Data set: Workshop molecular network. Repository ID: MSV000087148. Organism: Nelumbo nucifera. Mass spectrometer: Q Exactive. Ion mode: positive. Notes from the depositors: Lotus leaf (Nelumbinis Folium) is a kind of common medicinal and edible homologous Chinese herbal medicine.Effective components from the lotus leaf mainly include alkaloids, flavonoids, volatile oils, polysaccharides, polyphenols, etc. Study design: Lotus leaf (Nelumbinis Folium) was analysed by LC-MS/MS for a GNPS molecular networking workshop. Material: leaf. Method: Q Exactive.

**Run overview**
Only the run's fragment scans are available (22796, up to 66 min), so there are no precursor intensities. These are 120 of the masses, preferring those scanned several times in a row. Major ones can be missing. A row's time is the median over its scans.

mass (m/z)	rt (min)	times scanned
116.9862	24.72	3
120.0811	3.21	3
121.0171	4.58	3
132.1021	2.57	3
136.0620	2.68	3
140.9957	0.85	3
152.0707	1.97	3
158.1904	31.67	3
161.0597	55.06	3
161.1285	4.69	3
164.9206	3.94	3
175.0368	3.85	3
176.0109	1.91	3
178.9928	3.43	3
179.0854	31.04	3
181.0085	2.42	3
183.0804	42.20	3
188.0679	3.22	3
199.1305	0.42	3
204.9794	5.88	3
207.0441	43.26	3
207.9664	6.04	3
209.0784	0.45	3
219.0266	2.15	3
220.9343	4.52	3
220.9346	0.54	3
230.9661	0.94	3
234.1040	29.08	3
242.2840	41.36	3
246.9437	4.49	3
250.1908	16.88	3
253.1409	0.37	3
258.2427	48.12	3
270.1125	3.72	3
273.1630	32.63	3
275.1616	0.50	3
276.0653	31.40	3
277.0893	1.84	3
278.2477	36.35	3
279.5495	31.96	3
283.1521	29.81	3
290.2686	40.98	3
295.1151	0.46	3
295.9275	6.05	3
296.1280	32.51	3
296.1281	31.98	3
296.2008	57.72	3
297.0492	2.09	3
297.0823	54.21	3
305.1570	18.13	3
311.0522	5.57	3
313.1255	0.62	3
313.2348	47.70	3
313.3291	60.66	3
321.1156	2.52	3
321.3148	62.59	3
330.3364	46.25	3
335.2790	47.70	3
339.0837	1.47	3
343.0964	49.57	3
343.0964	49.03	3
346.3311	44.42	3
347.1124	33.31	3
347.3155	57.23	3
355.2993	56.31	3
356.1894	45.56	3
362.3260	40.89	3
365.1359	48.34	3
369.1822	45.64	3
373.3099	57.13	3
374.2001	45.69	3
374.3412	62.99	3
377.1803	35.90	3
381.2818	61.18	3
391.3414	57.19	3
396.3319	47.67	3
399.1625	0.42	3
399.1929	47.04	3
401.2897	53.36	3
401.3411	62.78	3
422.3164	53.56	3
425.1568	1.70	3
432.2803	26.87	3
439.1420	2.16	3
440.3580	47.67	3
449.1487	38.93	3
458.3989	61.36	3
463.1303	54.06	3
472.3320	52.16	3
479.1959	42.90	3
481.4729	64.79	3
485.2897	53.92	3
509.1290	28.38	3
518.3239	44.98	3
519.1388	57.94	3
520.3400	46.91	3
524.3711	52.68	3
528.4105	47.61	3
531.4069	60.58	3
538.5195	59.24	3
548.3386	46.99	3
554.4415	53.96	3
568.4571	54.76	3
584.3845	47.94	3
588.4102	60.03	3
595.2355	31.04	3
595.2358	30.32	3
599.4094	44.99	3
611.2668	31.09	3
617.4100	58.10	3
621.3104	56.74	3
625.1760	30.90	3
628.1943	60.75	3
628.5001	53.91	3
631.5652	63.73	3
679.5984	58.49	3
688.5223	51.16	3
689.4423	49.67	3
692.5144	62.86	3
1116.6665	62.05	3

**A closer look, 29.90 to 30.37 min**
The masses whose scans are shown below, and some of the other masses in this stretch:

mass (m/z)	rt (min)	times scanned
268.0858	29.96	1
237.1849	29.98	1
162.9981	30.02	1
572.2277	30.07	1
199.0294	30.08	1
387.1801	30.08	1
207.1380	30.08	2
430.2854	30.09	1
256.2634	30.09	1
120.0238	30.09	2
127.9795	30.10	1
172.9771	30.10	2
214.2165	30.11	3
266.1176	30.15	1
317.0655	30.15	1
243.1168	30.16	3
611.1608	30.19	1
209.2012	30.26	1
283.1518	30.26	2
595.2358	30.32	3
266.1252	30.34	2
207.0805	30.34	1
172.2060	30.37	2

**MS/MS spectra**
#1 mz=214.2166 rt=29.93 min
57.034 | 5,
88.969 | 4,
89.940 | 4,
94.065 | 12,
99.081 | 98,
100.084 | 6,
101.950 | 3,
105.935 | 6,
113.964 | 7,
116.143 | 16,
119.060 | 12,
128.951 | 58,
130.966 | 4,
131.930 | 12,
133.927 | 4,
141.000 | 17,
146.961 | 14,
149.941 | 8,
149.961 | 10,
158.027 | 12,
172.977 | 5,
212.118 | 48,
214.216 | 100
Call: Ion formula probably C13H28NO+.

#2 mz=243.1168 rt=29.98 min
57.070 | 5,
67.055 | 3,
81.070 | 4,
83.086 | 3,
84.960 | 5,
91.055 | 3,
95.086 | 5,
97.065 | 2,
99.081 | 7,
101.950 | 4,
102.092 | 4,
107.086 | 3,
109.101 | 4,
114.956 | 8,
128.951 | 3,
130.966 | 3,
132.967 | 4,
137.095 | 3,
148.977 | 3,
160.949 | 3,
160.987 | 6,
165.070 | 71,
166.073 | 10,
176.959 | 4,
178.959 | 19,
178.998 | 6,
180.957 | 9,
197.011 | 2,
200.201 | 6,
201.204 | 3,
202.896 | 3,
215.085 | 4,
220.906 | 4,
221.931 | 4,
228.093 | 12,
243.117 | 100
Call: Ion formula C19H15+; adduct and structure open.
Assigned peaks: m/z 67.055 C5H7+ (C14H8 lost); m/z 91.055 C7H7+ (C12H8 lost); m/z 165.070 C13H9+ (C6H6 lost); m/z 215.085 C17H11+ (C2H4 lost); m/z 228.093 C18H12+•; m/z 243.117 C19H15+ (precursor)

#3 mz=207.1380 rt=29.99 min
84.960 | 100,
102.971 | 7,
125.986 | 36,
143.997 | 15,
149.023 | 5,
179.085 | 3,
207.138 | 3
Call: Ion formula probably C13H19O2+. This spectrum alone may not be enough to confirm it. Much of the strong signal is not assigned to this ion.

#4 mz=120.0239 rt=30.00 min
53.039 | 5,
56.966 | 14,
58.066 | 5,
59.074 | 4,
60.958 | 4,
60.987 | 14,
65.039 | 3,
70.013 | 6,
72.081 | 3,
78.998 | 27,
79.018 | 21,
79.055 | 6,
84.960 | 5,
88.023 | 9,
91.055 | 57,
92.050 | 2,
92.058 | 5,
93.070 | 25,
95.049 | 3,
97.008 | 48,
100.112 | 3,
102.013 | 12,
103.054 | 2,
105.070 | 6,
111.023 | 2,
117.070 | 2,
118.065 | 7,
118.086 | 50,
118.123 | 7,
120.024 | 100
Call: Neutral losses: H2O to 102.013. No confident formula. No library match.

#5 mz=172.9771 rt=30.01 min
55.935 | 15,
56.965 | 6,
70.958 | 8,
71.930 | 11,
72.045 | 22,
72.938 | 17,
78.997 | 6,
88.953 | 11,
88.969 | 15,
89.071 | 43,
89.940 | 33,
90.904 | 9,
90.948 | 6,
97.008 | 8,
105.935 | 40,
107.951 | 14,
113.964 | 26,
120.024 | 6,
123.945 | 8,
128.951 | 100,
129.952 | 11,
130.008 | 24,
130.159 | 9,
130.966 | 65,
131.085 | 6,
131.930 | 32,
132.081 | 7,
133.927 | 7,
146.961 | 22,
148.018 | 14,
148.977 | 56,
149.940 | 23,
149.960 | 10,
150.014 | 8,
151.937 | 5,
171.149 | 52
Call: Likely inorganic or metal-containing ion.

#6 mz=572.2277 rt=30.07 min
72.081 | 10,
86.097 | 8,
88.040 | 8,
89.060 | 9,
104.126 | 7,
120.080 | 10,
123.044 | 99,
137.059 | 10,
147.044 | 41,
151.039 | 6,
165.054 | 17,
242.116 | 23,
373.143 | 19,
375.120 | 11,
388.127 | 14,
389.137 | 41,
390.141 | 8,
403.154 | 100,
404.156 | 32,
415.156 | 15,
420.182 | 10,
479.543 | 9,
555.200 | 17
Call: Fragments with one fitting formula: 151.039 C8H7O3+, 123.044 C7H7O2+, 120.080 C8H10N+, 89.060 C4H9O2+, 86.097 C5H12N+, 72.081 C4H10N+. No confident formula. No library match.

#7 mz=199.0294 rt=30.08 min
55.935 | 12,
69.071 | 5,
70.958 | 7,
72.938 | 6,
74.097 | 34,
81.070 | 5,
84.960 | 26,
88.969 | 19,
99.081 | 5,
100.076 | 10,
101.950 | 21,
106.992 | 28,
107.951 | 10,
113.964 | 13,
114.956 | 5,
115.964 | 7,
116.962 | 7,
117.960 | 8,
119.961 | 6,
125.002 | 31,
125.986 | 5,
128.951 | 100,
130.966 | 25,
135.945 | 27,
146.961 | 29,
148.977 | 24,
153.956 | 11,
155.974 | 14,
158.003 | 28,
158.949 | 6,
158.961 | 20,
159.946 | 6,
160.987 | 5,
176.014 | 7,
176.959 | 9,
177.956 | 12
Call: Likely inorganic or metal-containing ion.

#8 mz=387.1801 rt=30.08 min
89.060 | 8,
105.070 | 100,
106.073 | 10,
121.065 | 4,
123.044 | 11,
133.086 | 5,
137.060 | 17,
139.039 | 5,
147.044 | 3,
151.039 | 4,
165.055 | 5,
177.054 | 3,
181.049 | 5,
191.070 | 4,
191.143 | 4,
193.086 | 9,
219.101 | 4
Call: Likely formula C22H26O6 ([M+H]+, ion C22H27O6+).
Assigned peaks: m/z 105.070 C8H9+; m/z 123.044 C7H7O2+; m/z 137.060 C8H9O2+; m/z 139.039 C7H7O3+; m/z 165.055 C9H9O3+; m/z 181.049 C9H9O4+; m/z 193.086 C11H13O3+ (C11H14O3 lost); m/z 219.101 C13H15O3+ (C9H12O3 lost)
Structure candidates for C22H26O6 [M+H]+, most likely first: Cc1ccc(C2OC3COC(c4ccc(C)cc4)OC3C(C(O)CO)O2)cc1, p=0.42; Cc1ccc(C2OCC(C(O)C(O)C3COC(c4ccc(C)cc4)O3)O2)cc1, p=0.08; Cc1ccc(COC2OC3COC(c4ccc(C)cc4)OC3C(O)C2O)cc1, p=0.08; Cc1ccc(CC(O)C(O)C(=O)C(=O)C(O)C(O)Cc2ccc(C)cc2)cc1, p=0.04; Tofogliflozin, CCc1ccc(Cc2ccc3c(c2)C2(OC3)OC(CO)C(O)C(O)C2O)cc1, p=0.04; something else, p=0.34

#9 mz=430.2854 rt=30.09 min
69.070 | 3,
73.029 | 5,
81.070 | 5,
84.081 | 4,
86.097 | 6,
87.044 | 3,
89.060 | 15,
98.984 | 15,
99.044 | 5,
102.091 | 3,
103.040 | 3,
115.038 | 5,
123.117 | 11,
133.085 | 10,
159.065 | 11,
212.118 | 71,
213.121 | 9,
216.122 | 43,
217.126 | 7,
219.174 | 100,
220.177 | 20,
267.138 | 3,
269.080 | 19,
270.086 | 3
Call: Fragments with one fitting formula: 123.117 C9H15+, 99.044 C5H7O2+, 89.060 C4H9O2+, 86.097 C5H12N+. No confident formula. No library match.

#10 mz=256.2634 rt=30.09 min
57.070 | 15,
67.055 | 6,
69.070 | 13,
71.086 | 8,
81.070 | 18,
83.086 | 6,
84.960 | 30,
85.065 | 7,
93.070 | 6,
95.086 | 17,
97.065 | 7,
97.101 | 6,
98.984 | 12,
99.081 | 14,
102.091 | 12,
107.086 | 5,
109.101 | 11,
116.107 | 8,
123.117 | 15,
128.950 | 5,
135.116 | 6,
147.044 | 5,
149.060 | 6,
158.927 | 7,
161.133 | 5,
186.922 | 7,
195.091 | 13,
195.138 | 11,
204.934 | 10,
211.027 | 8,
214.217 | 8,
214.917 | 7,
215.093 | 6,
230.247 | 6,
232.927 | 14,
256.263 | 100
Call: Ion formula C16H34NO+; adduct and structure open.

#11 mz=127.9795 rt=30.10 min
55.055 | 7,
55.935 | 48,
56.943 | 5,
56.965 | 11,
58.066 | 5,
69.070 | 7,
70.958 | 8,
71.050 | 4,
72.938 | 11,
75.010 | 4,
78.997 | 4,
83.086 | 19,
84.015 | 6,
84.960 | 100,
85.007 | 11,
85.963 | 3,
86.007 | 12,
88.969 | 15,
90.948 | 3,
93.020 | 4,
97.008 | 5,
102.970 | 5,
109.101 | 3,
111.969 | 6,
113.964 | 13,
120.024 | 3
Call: Likely inorganic or metal-containing ion.

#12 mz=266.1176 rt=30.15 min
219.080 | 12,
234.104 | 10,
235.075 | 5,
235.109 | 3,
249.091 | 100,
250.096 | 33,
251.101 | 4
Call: Ion formula C17H16NO2+; adduct and structure open. Likely class: Aporphines.
Assigned peaks: m/z 219.080 C16H11O+ (CH5NO lost); m/z 235.075 C16H11O2+ (CH5N lost); m/z 249.091 C17H13O2+ (NH3 lost)

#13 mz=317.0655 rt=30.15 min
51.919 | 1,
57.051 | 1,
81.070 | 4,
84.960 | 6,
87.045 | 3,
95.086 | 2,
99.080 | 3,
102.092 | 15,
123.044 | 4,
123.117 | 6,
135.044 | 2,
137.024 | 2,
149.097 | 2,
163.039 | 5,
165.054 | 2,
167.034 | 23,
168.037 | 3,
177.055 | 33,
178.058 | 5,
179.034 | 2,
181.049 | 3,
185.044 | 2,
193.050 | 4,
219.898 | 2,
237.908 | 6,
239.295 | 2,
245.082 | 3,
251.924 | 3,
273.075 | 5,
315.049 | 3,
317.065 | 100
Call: Ion formula C16H13O7+; adduct and structure open.
Assigned peaks: m/z 87.045 C4H7O2+; m/z 123.044 C7H7O2+ (C9H6O5 lost); m/z 135.044 C8H7O2+ (C8H6O5 lost); m/z 137.024 C7H5O3+ (C9H8O4 lost); m/z 163.039 C9H7O3+ (C7H6O4 lost); m/z 165.054 C9H9O3+ (C7H4O4 lost); m/z 167.034 C8H7O4+ (C8H6O3 lost); m/z 177.055 C10H9O3+ (C6H4O4 lost); m/z 179.034 C9H7O4+ (C7H6O3 lost); m/z 181.049 C9H9O4+ (C7H4O3 lost); m/z 185.044 C8H9O5+ (C8H4O2 lost); m/z 193.050 C10H9O4+ (C6H4O3 lost); m/z 245.082 C14H13O4+ (C2O3 lost); m/z 317.065 C16H13O7+ (precursor)

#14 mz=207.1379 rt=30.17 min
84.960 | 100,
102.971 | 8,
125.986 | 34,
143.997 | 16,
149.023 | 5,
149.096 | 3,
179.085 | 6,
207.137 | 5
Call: Ion formula probably C13H19O2+. This spectrum alone may not be enough to confirm it. Much of the strong signal is not assigned to this ion.

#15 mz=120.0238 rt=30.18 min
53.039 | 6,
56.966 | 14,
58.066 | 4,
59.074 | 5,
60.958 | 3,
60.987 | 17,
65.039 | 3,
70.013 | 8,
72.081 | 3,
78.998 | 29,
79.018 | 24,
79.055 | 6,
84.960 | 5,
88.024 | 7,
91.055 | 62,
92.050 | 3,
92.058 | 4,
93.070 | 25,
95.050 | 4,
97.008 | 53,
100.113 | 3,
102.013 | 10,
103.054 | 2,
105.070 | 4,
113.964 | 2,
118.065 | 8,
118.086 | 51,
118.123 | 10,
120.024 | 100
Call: Neutral losses: H2O to 102.013. No confident formula. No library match.

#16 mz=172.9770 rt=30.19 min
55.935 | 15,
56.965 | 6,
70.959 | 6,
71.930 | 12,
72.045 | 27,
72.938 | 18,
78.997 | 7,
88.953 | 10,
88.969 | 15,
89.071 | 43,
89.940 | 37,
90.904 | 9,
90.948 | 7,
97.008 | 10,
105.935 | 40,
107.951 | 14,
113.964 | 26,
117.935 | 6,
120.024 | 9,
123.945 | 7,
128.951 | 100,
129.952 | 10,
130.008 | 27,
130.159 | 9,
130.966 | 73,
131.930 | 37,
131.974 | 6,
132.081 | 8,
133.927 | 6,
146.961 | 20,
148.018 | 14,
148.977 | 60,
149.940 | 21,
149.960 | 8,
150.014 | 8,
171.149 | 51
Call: Likely inorganic or metal-containing ion.

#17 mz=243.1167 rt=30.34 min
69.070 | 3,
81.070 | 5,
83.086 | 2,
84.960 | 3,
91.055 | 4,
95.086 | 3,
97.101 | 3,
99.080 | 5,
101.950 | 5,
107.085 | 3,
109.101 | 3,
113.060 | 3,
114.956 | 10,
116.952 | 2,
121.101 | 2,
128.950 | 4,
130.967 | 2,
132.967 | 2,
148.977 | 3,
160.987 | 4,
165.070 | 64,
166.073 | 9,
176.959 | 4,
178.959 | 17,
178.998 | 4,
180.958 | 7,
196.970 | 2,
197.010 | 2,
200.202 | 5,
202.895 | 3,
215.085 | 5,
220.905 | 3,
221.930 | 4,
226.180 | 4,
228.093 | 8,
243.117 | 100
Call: Ion formula C19H15+; adduct and structure open.
Assigned peaks: m/z 91.055 C7H7+ (C12H8 lost); m/z 165.070 C13H9+ (C6H6 lost); m/z 215.085 C17H11+ (C2H4 lost); m/z 228.093 C18H12+•; m/z 243.117 C19H15+ (precursor)

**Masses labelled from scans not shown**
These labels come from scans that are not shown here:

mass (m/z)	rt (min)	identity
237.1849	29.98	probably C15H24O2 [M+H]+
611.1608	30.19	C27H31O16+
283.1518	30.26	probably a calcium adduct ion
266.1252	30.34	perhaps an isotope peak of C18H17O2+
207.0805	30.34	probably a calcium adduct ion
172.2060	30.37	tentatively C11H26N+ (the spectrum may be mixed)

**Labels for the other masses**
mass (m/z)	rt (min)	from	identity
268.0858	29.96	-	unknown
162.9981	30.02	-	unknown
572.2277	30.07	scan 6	unknown
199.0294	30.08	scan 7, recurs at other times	probably an inorganic or metal-containing ion (perhaps background, or a peak's tail)
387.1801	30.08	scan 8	probably C22H26O6 [M+H]+
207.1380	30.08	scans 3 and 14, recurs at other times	tentatively C13H19O2+ (the spectrum may be mixed) (perhaps background, or a peak's tail)
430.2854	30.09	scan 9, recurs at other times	unknown (perhaps background, or a peak's tail)
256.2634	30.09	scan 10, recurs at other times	probably C16H34NO+ (perhaps background, or a peak's tail)
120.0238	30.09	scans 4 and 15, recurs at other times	unknown (perhaps background, or a peak's tail)
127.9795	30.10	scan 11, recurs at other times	probably an inorganic or metal-containing ion (perhaps background, or a peak's tail)
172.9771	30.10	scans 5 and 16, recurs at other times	probably an inorganic or metal-containing ion (perhaps background, or a peak's tail)
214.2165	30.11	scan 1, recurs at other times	tentatively C13H28NO+ (perhaps background, or a peak's tail)
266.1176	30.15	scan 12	C17H16NO2+
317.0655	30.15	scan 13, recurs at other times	C16H13O7+ (perhaps background, or a peak's tail)
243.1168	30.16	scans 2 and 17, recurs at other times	C19H15+ (perhaps background, or a peak's tail)
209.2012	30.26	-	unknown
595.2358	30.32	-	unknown